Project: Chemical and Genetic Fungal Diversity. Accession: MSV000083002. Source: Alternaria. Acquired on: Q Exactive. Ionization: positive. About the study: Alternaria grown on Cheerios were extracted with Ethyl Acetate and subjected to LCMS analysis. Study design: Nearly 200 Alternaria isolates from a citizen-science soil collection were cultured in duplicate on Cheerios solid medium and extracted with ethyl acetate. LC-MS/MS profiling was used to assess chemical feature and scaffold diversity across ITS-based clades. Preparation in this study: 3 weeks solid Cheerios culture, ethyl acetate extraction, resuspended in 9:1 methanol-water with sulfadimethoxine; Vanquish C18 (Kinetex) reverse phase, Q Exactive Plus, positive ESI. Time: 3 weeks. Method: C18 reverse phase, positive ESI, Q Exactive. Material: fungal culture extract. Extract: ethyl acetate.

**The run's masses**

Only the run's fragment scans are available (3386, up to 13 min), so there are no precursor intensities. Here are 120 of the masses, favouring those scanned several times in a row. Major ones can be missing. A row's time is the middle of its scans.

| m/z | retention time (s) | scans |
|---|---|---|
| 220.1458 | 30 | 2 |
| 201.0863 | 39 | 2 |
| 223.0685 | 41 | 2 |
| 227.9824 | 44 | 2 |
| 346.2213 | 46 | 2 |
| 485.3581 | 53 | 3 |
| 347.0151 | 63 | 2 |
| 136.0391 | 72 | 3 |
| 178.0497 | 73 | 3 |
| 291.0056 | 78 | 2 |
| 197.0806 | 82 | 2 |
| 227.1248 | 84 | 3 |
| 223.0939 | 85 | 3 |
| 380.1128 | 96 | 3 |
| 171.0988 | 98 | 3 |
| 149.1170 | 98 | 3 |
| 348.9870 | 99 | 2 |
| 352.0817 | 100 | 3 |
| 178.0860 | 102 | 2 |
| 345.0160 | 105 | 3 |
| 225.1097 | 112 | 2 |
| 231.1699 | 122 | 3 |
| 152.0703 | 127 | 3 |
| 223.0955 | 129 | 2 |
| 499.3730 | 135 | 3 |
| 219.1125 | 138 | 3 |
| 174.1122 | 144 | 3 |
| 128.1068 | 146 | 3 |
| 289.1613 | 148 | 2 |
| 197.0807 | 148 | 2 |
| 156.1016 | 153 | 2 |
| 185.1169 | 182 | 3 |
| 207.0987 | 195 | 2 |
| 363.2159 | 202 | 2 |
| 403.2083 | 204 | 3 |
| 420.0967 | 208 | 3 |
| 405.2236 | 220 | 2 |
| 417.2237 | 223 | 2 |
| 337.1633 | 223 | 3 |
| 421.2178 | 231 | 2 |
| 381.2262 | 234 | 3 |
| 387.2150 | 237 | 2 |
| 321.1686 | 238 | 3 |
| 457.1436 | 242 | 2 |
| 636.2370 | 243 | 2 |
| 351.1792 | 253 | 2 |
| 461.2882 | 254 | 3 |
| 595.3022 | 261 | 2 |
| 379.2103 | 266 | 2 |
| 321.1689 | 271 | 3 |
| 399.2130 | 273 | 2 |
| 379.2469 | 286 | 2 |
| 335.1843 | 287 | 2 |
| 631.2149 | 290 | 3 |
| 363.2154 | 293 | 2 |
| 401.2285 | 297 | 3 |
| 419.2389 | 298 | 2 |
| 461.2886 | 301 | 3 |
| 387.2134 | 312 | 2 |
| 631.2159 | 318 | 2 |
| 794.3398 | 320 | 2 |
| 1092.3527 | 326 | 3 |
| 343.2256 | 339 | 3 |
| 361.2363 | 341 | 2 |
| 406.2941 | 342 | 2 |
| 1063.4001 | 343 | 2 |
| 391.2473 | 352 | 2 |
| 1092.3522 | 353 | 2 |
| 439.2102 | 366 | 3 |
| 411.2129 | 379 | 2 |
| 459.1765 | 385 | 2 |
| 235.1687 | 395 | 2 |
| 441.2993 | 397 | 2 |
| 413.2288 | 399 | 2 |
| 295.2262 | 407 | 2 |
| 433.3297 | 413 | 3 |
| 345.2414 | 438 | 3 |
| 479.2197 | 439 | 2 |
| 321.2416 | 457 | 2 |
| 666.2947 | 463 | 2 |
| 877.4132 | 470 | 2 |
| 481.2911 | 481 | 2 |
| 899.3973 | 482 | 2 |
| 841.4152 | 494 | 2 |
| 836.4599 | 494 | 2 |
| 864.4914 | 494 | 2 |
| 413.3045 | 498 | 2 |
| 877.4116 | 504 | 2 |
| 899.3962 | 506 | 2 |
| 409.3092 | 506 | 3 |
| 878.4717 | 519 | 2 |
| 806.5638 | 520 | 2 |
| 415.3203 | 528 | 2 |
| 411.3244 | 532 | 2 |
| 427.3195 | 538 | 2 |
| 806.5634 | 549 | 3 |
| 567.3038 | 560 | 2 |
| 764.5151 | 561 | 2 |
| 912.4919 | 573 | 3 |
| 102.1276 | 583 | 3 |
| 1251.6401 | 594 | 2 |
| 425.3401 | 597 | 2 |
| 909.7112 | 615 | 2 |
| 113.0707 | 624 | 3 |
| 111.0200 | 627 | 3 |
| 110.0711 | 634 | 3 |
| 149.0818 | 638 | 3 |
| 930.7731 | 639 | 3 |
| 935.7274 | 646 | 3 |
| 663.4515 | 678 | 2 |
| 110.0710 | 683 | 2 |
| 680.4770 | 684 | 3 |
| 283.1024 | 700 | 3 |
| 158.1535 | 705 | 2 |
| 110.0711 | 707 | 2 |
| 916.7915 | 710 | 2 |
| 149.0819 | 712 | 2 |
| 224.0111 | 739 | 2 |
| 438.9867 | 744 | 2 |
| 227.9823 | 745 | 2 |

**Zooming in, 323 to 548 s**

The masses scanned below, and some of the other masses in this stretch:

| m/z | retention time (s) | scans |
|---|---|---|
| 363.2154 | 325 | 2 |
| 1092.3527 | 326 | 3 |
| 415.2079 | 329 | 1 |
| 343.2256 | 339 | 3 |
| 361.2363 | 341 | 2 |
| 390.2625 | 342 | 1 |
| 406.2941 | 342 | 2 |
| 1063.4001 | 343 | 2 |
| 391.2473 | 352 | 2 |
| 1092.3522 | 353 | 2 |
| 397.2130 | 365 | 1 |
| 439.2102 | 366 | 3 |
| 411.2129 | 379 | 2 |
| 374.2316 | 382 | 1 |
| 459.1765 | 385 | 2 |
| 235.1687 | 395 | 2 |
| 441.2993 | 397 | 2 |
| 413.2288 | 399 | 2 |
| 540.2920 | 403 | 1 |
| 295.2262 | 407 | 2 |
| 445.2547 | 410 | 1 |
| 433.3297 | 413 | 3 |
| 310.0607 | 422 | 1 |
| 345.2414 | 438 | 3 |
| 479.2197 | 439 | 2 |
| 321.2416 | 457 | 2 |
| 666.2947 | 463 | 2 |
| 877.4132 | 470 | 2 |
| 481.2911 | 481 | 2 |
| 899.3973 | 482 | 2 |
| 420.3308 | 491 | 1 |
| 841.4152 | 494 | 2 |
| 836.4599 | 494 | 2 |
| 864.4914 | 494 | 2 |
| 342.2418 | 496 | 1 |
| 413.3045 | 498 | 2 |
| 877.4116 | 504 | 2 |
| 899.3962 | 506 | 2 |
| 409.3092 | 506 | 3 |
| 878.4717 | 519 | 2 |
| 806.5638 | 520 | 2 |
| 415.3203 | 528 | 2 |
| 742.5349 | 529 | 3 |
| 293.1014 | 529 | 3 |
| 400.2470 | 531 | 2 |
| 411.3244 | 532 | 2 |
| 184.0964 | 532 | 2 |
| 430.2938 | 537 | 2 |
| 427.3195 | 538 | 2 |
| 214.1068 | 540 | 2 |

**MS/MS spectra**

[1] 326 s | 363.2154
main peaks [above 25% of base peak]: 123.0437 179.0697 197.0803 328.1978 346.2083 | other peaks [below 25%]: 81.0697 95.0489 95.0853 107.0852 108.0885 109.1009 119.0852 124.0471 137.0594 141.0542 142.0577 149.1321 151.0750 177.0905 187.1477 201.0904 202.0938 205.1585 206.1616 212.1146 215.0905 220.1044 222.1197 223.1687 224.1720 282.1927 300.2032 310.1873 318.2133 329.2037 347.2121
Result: Ion C21H31O5+, likely [M+H]+ of C21H30O5; structure open. Confidence 0.95.
Peak formulas, by exact mass:
- 81.0697: C6H9+
- 95.0489: C6H7O+
- 95.0853: C7H11+
- 107.0852: C8H11+
- 109.1009: C8H13+
- 119.0852: C9H11+
- 123.0437: C7H7O2+
- 137.0594: C8H9O2+
- 141.0542: C7H9O3+
- 149.1321: C11H17+
- 151.0750: C9H11O2+
- 177.0905: C11H13O2+
- 179.0697: C10H11O3+
- 187.1477: C14H19+
- 197.0803: C10H13O4+
- 201.0904: C13H13O2+
- 205.1585: C14H21O+
- 215.0905: C10H15O5+
- 223.1687: C14H23O2+

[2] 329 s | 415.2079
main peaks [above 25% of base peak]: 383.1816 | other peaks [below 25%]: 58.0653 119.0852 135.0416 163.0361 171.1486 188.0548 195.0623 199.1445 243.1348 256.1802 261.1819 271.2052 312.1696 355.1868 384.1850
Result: Ion C22H32NaO6+, likely [M+Na]+ of C22H32O6; structure open. Confidence 0.97.
Peak formulas, by exact mass:
- 135.0416: C6H8NaO2+
- 163.0361: C7H8NaO3+
- 195.0623: C8H12NaO4+
- 243.1348: C14H20NaO2+
- 261.1819: C15H26NaO2+
- 355.1868: C20H28NaO4+ (C2H4O2 lost)
- 383.1816: C21H28NaO5+ (CH4O lost)

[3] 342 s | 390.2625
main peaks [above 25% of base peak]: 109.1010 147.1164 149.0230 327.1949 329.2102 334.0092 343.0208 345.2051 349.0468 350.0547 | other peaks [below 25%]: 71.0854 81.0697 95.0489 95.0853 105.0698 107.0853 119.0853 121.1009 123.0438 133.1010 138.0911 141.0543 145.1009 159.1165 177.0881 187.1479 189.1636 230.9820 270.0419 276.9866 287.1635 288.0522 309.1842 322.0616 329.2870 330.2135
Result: Ion C23H36NO4+, likely [M+NH4]+ of C23H32O4; structure open. Confidence 0.96.
Peak formulas, by exact mass:
- 71.0854: C5H11+
- 81.0697: C6H9+
- 95.0489: C6H7O+
- 95.0853: C7H11+
- 105.0698: C8H9+
- 107.0853: C8H11+
- 109.1010: C8H13+
- 119.0853: C9H11+
- 121.1009: C9H13+
- 123.0438: C7H7O2+
- 133.1010: C10H13+
- 141.0543: C7H9O3+
- 145.1009: C11H13+
- 147.1164: C11H15+
- 149.0230: C8H5O3+
- 159.1165: C12H15+
- 187.1479: C14H19+
- 189.1636: C14H21+
- 287.1635: C18H23O3+
- 309.1842: C21H25O2+
- 327.1949: C21H27O3+
- 329.2102: C21H29O3+ (C2H7NO lost)
- 345.2051: C21H29O4+ (C2H7N lost)

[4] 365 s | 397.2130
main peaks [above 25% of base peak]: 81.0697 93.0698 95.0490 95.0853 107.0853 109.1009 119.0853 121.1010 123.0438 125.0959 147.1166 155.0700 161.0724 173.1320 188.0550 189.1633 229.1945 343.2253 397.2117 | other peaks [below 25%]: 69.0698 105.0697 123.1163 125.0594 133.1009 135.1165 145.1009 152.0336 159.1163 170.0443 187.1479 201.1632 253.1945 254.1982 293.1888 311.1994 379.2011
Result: Fragments with one fitting formula: 173.1320 C13H17+, 159.1163 C12H15+, 155.0700 C8H11O3+, 147.1166 C11H15+, 145.1009 C11H13+, 135.1165 C10H15+, 133.1009 C10H13+, 125.0959 C8H13O+, 125.0594 C7H9O2+, 123.1163 C9H15+, 123.0438 C7H7O2+, 121.1010 C9H13+, 119.0853 C9H11+, 109.1009 C8H13+, 107.0853 C8H11+, 105.0697 C8H9+, 95.0853 C7H11+, 95.0490 C6H7O+, 93.0698 C7H9+, 81.0697 C6H9+, 69.0698 C5H9+.

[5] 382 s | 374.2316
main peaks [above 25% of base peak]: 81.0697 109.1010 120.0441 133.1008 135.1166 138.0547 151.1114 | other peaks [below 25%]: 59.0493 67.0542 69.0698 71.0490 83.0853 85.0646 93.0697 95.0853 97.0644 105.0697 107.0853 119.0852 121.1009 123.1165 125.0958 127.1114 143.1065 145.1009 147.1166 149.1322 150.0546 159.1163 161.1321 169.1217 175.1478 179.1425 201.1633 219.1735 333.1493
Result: Composition C22H32NO4+; not identified further. Confidence 0.99.
Peak formulas, by exact mass:
- 59.0493: C3H7O+
- 67.0542: C5H7+
- 69.0698: C5H9+
- 71.0490: C4H7O+
- 81.0697: C6H9+
- 83.0853: C6H11+
- 85.0646: C5H9O+
- 93.0697: C7H9+
- 95.0853: C7H11+
- 97.0644: C6H9O+
- 105.0697: C8H9+
- 107.0853: C8H11+
- 109.1010: C8H13+
- 119.0852: C9H11+
- 120.0441: C7H6NO+
- 121.1009: C9H13+
- 123.1165: C9H15+
- 125.0958: C8H13O+
- 127.1114: C8H15O+
- 133.1008: C10H13+
- 135.1166: C10H15+
- 138.0547: C7H8NO2+
- 143.1065: C8H15O2+
- 145.1009: C11H13+
- 147.1166: C11H15+
- 149.1322: C11H17+
- 150.0546: C8H8NO2+
- 151.1114: C10H15O+
- 159.1163: C12H15+
- 161.1321: C12H17+
- 169.1217: C10H17O2+
- 175.1478: C13H19+
- 179.1425: C12H19O+
- 201.1633: C15H21+
- 219.1735: C15H23O+

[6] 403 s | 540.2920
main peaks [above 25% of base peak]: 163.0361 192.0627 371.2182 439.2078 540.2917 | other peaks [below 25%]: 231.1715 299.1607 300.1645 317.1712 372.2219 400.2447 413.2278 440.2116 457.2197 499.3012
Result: Candidate ion formulas, none certain: C29H43NNaO7+ 0.20.

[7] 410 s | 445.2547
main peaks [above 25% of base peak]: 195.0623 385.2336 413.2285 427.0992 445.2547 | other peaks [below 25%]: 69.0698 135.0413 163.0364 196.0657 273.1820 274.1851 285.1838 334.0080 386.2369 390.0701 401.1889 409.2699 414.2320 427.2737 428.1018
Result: Ion C24H38NaO6+, likely [M+Na]+ of C24H38O6; structure open. Confidence 1.00.
Peak formulas, by exact mass:
- 135.0413: C6H8NaO2+
- 195.0623: C8H12NaO4+
- 273.1820: C16H26NaO2+
- 285.1838: C19H25O2+
- 385.2336: C22H34NaO4+ (C2H4O2 lost)
- 413.2285: C23H34NaO5+ (CH4O lost)
- 445.2547: C24H38NaO6+ (precursor)

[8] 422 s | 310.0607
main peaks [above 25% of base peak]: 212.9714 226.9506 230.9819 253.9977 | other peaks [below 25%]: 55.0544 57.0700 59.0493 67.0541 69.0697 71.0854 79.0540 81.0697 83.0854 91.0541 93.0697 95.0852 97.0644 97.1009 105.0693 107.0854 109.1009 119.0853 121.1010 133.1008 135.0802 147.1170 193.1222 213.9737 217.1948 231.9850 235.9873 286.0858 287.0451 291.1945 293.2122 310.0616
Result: Likely inorganic or metal-containing ion. A better scan would help confirm this. Confidence 0.78.

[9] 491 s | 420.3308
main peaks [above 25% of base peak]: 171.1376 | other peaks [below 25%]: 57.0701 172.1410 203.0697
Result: Composition C22H46NO6+; not identified further. Confidence 1.00.
Peak formulas, by exact mass:
- 57.0701: C4H9+
- 171.1376: C10H19O2+

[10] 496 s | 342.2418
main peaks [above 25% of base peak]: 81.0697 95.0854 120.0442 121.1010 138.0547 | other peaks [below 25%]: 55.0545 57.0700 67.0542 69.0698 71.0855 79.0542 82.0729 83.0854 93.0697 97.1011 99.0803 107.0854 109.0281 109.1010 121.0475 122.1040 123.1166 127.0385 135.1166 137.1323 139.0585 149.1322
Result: Composition C22H32NO2+; not identified further. Confidence 1.00.
Peak formulas, by exact mass:
- 67.0542: C5H7+
- 69.0698: C5H9+
- 71.0855: C5H11+
- 79.0542: C6H7+
- 81.0697: C6H9+
- 83.0854: C6H11+
- 93.0697: C7H9+
- 95.0854: C7H11+
- 99.0803: C6H11O+
- 107.0854: C8H11+
- 109.1010: C8H13+
- 120.0442: C7H6NO+
- 121.1010: C9H13+
- 123.1166: C9H15+
- 135.1166: C10H15+
- 137.1323: C10H17+
- 138.0547: C7H8NO2+
- 149.1322: C11H17+

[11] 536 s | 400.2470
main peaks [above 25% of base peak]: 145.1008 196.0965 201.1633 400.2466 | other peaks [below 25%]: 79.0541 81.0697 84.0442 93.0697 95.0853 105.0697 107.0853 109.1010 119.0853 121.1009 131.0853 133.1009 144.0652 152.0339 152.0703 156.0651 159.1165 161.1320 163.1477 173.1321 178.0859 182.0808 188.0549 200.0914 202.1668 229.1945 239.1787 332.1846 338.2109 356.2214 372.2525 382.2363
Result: Level 3: C24H33NO4 | [M+H]+ | Altersetin or isomer | C1(=O)C(=C(O)C2(C)C(C=CC=CC)C=CC3CC(C)CCC32)C(O)=NC1C(C)O The spectrum does not separate it from CC=CC=CC1C=CC2CC(C)CCC2C1(C)C(=O)c1c(O)[nH]c(C(C)O)c1O.
Peak formulas, by exact mass:
- 79.0541: C6H7+
- 81.0697: C6H9+
- 84.0442: C4H6NO+
- 93.0697: C7H9+
- 95.0853: C7H11+
- 105.0697: C8H9+
- 107.0853: C8H11+
- 109.1010: C8H13+
- 119.0853: C9H11+
- 121.1009: C9H13+
- 131.0853: C10H11+
- 133.1009: C10H13+
- 145.1008: C11H13+
- 152.0339: C7H6NO3+
- 152.0703: C8H10NO2+
- 156.0651: C7H10NO3+
- 159.1165: C12H15+
- 161.1320: C12H17+
- 163.1477: C12H19+
- 173.1321: C13H17+
- 178.0859: C10H12NO2+
- 182.0808: C9H12NO3+
- 196.0965: C10H14NO3+
- 201.1633: C15H21+
- 332.1846: C19H26NO4+ (C5H8 lost)
- 338.2109: C22H28NO2+ (C2H6O2 lost)
- 382.2363: C24H32NO3+ (H2O lost)
- 400.2466: C24H34NO4+ (precursor)

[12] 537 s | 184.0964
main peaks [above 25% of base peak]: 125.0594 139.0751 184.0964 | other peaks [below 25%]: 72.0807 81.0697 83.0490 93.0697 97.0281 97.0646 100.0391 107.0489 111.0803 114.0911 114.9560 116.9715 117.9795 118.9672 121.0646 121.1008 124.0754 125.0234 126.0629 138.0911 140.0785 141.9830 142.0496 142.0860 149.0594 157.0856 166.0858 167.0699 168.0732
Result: Ion C9H14NO3+, likely [M+H]+ of C9H13NO3; structure open. Confidence 0.93.
Possible structures for C9H13NO3 [M+H]+ (probability):
- 3-Aipta, CC(=O)C1=C(O)C(C(C)C)NC1=O, p=0.15
- something else, p=0.85
Peak formulas, by exact mass:
- 72.0807: C4H10N+
- 83.0490: C5H7O+
- 97.0646: C6H9O+ (C3H5NO2 lost)
- 111.0803: C7H11O+ (C2H3NO2 lost)
- 121.0646: C8H9O+ (CH5NO2 lost)
- 124.0754: C7H10NO+ (C2H4O2 lost)
- 125.0594: C7H9O2+ (C2H5NO lost)
- 139.0751: C8H11O2+ (CH3NO lost)
- 142.0496: C6H8NO3+ (C3H6 lost)
- 142.0860: C7H12NO2+ (C2H2O lost)
- 157.0856: C8H13O3+ (HCN lost)
- 166.0858: C9H12NO2+ (H2O lost)
- 167.0699: C9H11O3+ (NH3 lost)
- 184.0964: C9H14NO3+ (precursor)

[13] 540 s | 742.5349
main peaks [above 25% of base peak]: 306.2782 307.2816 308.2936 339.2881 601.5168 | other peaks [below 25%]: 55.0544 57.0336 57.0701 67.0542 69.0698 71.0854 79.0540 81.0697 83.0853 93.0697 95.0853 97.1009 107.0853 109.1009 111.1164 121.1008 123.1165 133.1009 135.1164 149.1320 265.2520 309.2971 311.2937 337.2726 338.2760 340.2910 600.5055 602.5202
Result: Fragments are those of a phosphatidylethanolamine. Mass fits PE 36:3, C41H76NO8P, as [M+H]+.
Peak formulas, by exact mass:
- 55.0544: C4H7+
- 67.0542: C5H7+
- 69.0698: C5H9+
- 81.0697: C6H9+
- 83.0853: C6H11+
- 93.0697: C7H9+
- 95.0853: C7H11+
- 97.1009: C7H13+
- 107.0853: C8H11+
- 109.1009: C8H13+
- 121.1008: C9H13+
- 123.1165: C9H15+
- 135.1164: C10H15+
- 306.2782: C20H36NO+
- 308.2936: C20H38NO+
- 337.2726: C21H37O3+
- 339.2881: C21H39O3+
- 601.5168: C39H69O4+

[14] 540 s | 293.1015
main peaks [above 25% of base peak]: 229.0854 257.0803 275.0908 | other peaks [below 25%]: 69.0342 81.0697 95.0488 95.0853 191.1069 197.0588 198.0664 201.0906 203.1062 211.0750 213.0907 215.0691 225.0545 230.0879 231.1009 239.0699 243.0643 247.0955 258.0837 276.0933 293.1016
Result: Neutral formula C15H16O6 ([M+H]+); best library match Altenuene, SMILES COc1cc(O)c2c(c1)C1=CC(O)C(O)CC1(C)OC2=O.
Peak formulas, by exact mass:
- 69.0342: C4H5O+
- 191.1069: C12H15O2+
- 197.0588: C13H9O2+
- 201.0906: C13H13O2+ (C2H4O4 lost)
- 203.1062: C13H15O2+ (C2H2O4 lost)
- 211.0750: C14H11O2+
- 213.0907: C14H13O2+ (CH4O4 lost)
- 215.0691: C13H11O3+ (C2H6O3 lost)
- 225.0545: C14H9O3+
- 229.0854: C14H13O3+ (CH2O2 + H2O lost)
- 231.1009: C14H15O3+ (CH2O3 lost)
- 239.0699: C15H11O3+ (3 H2O lost)
- 257.0803: C15H13O4+ (2 H2O lost)
- 275.0908: C15H15O5+ (H2O lost)
- 293.1016: C15H17O6+ (precursor)

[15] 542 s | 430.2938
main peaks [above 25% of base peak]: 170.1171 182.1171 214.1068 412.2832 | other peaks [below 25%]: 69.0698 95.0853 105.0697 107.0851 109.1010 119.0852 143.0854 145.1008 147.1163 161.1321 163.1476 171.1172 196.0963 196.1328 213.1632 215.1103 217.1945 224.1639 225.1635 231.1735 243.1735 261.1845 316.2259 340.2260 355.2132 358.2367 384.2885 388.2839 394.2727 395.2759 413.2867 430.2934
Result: C26H39NO4, [M+H]+, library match (level 2). SMILES CCC(C)c1c(O)c(C(=O)C2C3C(C)CC(C)CC3C=CC2C2(C)OC2C)c(O)n1C.
Peak formulas, by exact mass:
- 69.0698: C5H9+
- 95.0853: C7H11+
- 105.0697: C8H9+
- 107.0851: C8H11+
- 109.1010: C8H13+
- 119.0852: C9H11+
- 143.0854: C11H11+
- 145.1008: C11H13+
- 147.1163: C11H15+
- 161.1321: C12H17+
- 163.1476: C12H19+
- 170.1171: C9H16NO2+ (*c1c(O)c(C(C)CC)n(C)c1O)
- 171.1172: C13H15+
- 182.1171: C10H16NO2+
- 196.0963: C10H14NO3+ (*C(=O)c1c(O)c(C(C)CC)n(C)c1O)
- 196.1328: C11H18NO2+
- 213.1632: C16H21+
- 214.1068: C10H16NO4+
- 217.1945: C16H25+
- 224.1639: C13H22NO2+
- 225.1635: C17H21+
- 231.1735: C16H23O+
- 243.1735: C17H23O+
- 261.1845: C17H25O2+ (*C(=O)C1C2C(C)CC(C)CC2C=CC1C1(C)OC1C)
- 316.2259: C20H30NO2+
- 340.2260: C22H30NO2+ (C4H10O2 lost)
- 358.2367: C22H32NO3+ (*C1C=CC2CC(C)CC(C)C2C1C(=O)c1c(O)c(C(C)CC)n(C)c1O)
- 384.2885: C25H38NO2+ (CH2O2 lost)
- 388.2839: C24H38NO3+ (C2H2O lost)
- 394.2727: C26H36NO2+ (2 H2O lost)
- 412.2832: C26H38NO3+ (H2O lost)
- 430.2934: C26H40NO4+ (precursor)

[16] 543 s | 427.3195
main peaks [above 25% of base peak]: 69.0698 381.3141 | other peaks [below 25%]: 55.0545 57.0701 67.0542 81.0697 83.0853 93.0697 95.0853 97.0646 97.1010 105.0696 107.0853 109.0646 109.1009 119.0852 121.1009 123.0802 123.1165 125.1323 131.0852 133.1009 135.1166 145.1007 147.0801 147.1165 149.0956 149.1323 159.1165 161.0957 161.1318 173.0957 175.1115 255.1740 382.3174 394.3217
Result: Ion C28H43O3+, likely [M+H]+ of C28H42O3; structure open. Confidence 0.88. Class: Steroids and steroid derivatives.
Peak formulas, by exact mass:
- 55.0545: C4H7+
- 57.0701: C4H9+
- 69.0698: C5H9+
- 81.0697: C6H9+
- 83.0853: C6H11+
- 93.0697: C7H9+
- 95.0853: C7H11+
- 97.0646: C6H9O+
- 107.0853: C8H11+
- 109.0646: C7H9O+
- 109.1009: C8H13+
- 119.0852: C9H11+
- 121.1009: C9H13+
- 131.0852: C10H11+
- 133.1009: C10H13+
- 135.1166: C10H15+
- 145.1007: C11H13+
- 147.1165: C11H15+
- 149.0956: C10H13O+
- 161.0957: C11H13O+
- 173.0957: C12H13O+
- 175.1115: C12H15O+
- 381.3141: C27H41O+ (CH2O2 lost)

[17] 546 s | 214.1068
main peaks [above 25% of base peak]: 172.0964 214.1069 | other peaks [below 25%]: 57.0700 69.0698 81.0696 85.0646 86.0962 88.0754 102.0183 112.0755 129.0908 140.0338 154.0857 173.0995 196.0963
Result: Composition C10H16NO4+; not identified further. Confidence 1.00.
Peak formulas, by exact mass:
- 57.0700: C4H9+
- 85.0646: C5H9O+
- 86.0962: C5H12N+
- 140.0338: C6H6NO3+ (C4H10O lost)
- 172.0964: C8H14NO3+ (C2H2O lost)
- 196.0963: C10H14NO3+ (H2O lost)
- 214.1069: C10H16NO4+ (precursor)

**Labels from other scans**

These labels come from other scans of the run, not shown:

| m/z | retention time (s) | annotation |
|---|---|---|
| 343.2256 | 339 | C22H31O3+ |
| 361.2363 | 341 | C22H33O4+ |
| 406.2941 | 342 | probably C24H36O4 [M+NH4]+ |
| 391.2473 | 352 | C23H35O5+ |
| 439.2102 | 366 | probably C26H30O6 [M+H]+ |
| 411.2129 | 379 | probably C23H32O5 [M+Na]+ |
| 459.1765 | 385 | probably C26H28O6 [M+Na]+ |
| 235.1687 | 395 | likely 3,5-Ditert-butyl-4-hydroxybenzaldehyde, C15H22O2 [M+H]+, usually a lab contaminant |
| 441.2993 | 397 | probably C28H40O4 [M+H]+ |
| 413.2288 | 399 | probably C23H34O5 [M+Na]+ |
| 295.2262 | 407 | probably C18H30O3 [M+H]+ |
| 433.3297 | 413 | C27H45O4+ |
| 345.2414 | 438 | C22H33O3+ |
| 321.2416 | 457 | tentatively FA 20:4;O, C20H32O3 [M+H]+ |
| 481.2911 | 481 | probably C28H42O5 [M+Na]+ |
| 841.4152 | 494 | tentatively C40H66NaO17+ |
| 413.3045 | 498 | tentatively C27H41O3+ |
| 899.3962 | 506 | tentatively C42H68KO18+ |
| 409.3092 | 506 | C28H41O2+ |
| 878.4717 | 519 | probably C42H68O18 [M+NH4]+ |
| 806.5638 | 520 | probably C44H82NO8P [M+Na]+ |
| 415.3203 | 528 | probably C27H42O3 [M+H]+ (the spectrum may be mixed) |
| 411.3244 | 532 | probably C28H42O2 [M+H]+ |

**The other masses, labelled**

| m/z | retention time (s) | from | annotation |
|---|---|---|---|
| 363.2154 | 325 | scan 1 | probably C21H30O5 [M+H]+ |
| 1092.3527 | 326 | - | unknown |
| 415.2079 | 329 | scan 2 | probably C22H32O6 [M+Na]+ |
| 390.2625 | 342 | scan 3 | probably C23H32O4 [M+NH4]+ |
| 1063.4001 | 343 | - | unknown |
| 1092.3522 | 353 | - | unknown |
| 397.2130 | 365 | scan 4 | unknown |
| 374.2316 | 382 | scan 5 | C22H32NO4+ |
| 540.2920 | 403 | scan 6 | unknown |
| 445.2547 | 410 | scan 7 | probably C24H38O6 [M+Na]+ |
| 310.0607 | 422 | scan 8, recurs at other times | probably an inorganic or metal-containing ion (perhaps background, or a peak's tail) |
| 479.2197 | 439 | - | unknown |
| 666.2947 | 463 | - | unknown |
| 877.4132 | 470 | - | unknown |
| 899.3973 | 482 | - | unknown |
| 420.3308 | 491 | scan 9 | C22H46NO6+ |
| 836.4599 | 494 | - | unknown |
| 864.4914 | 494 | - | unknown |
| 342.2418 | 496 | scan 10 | C22H32NO2+ |
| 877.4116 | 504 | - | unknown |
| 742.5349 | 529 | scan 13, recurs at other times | PE 36:3, C41H76NO8P [M+H]+ (perhaps background, or a peak's tail) |
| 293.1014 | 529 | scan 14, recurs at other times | putatively Altenuene, C15H16O6 [M+H]+ (perhaps background, or a peak's tail) |
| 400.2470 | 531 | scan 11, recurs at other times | tentatively Altersetin or an isomer, C24H33NO4 [M+H]+ (perhaps background, or a peak's tail) |
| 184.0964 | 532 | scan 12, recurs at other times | probably C9H13NO3 [M+H]+ (perhaps background, or a peak's tail) |
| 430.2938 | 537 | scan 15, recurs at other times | putatively CCC(C)c1c(O)c(C(=O)C2C3C(C)CC(C)CC3C=CC2C2(C)OC2C)c(O)n1C, C26H39NO4 [M+H]+ (perhaps background, or a peak's tail) |
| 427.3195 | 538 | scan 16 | probably C28H42O3 [M+H]+ |
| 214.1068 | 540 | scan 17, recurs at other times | C10H16NO4+ (perhaps background, or a peak's tail) |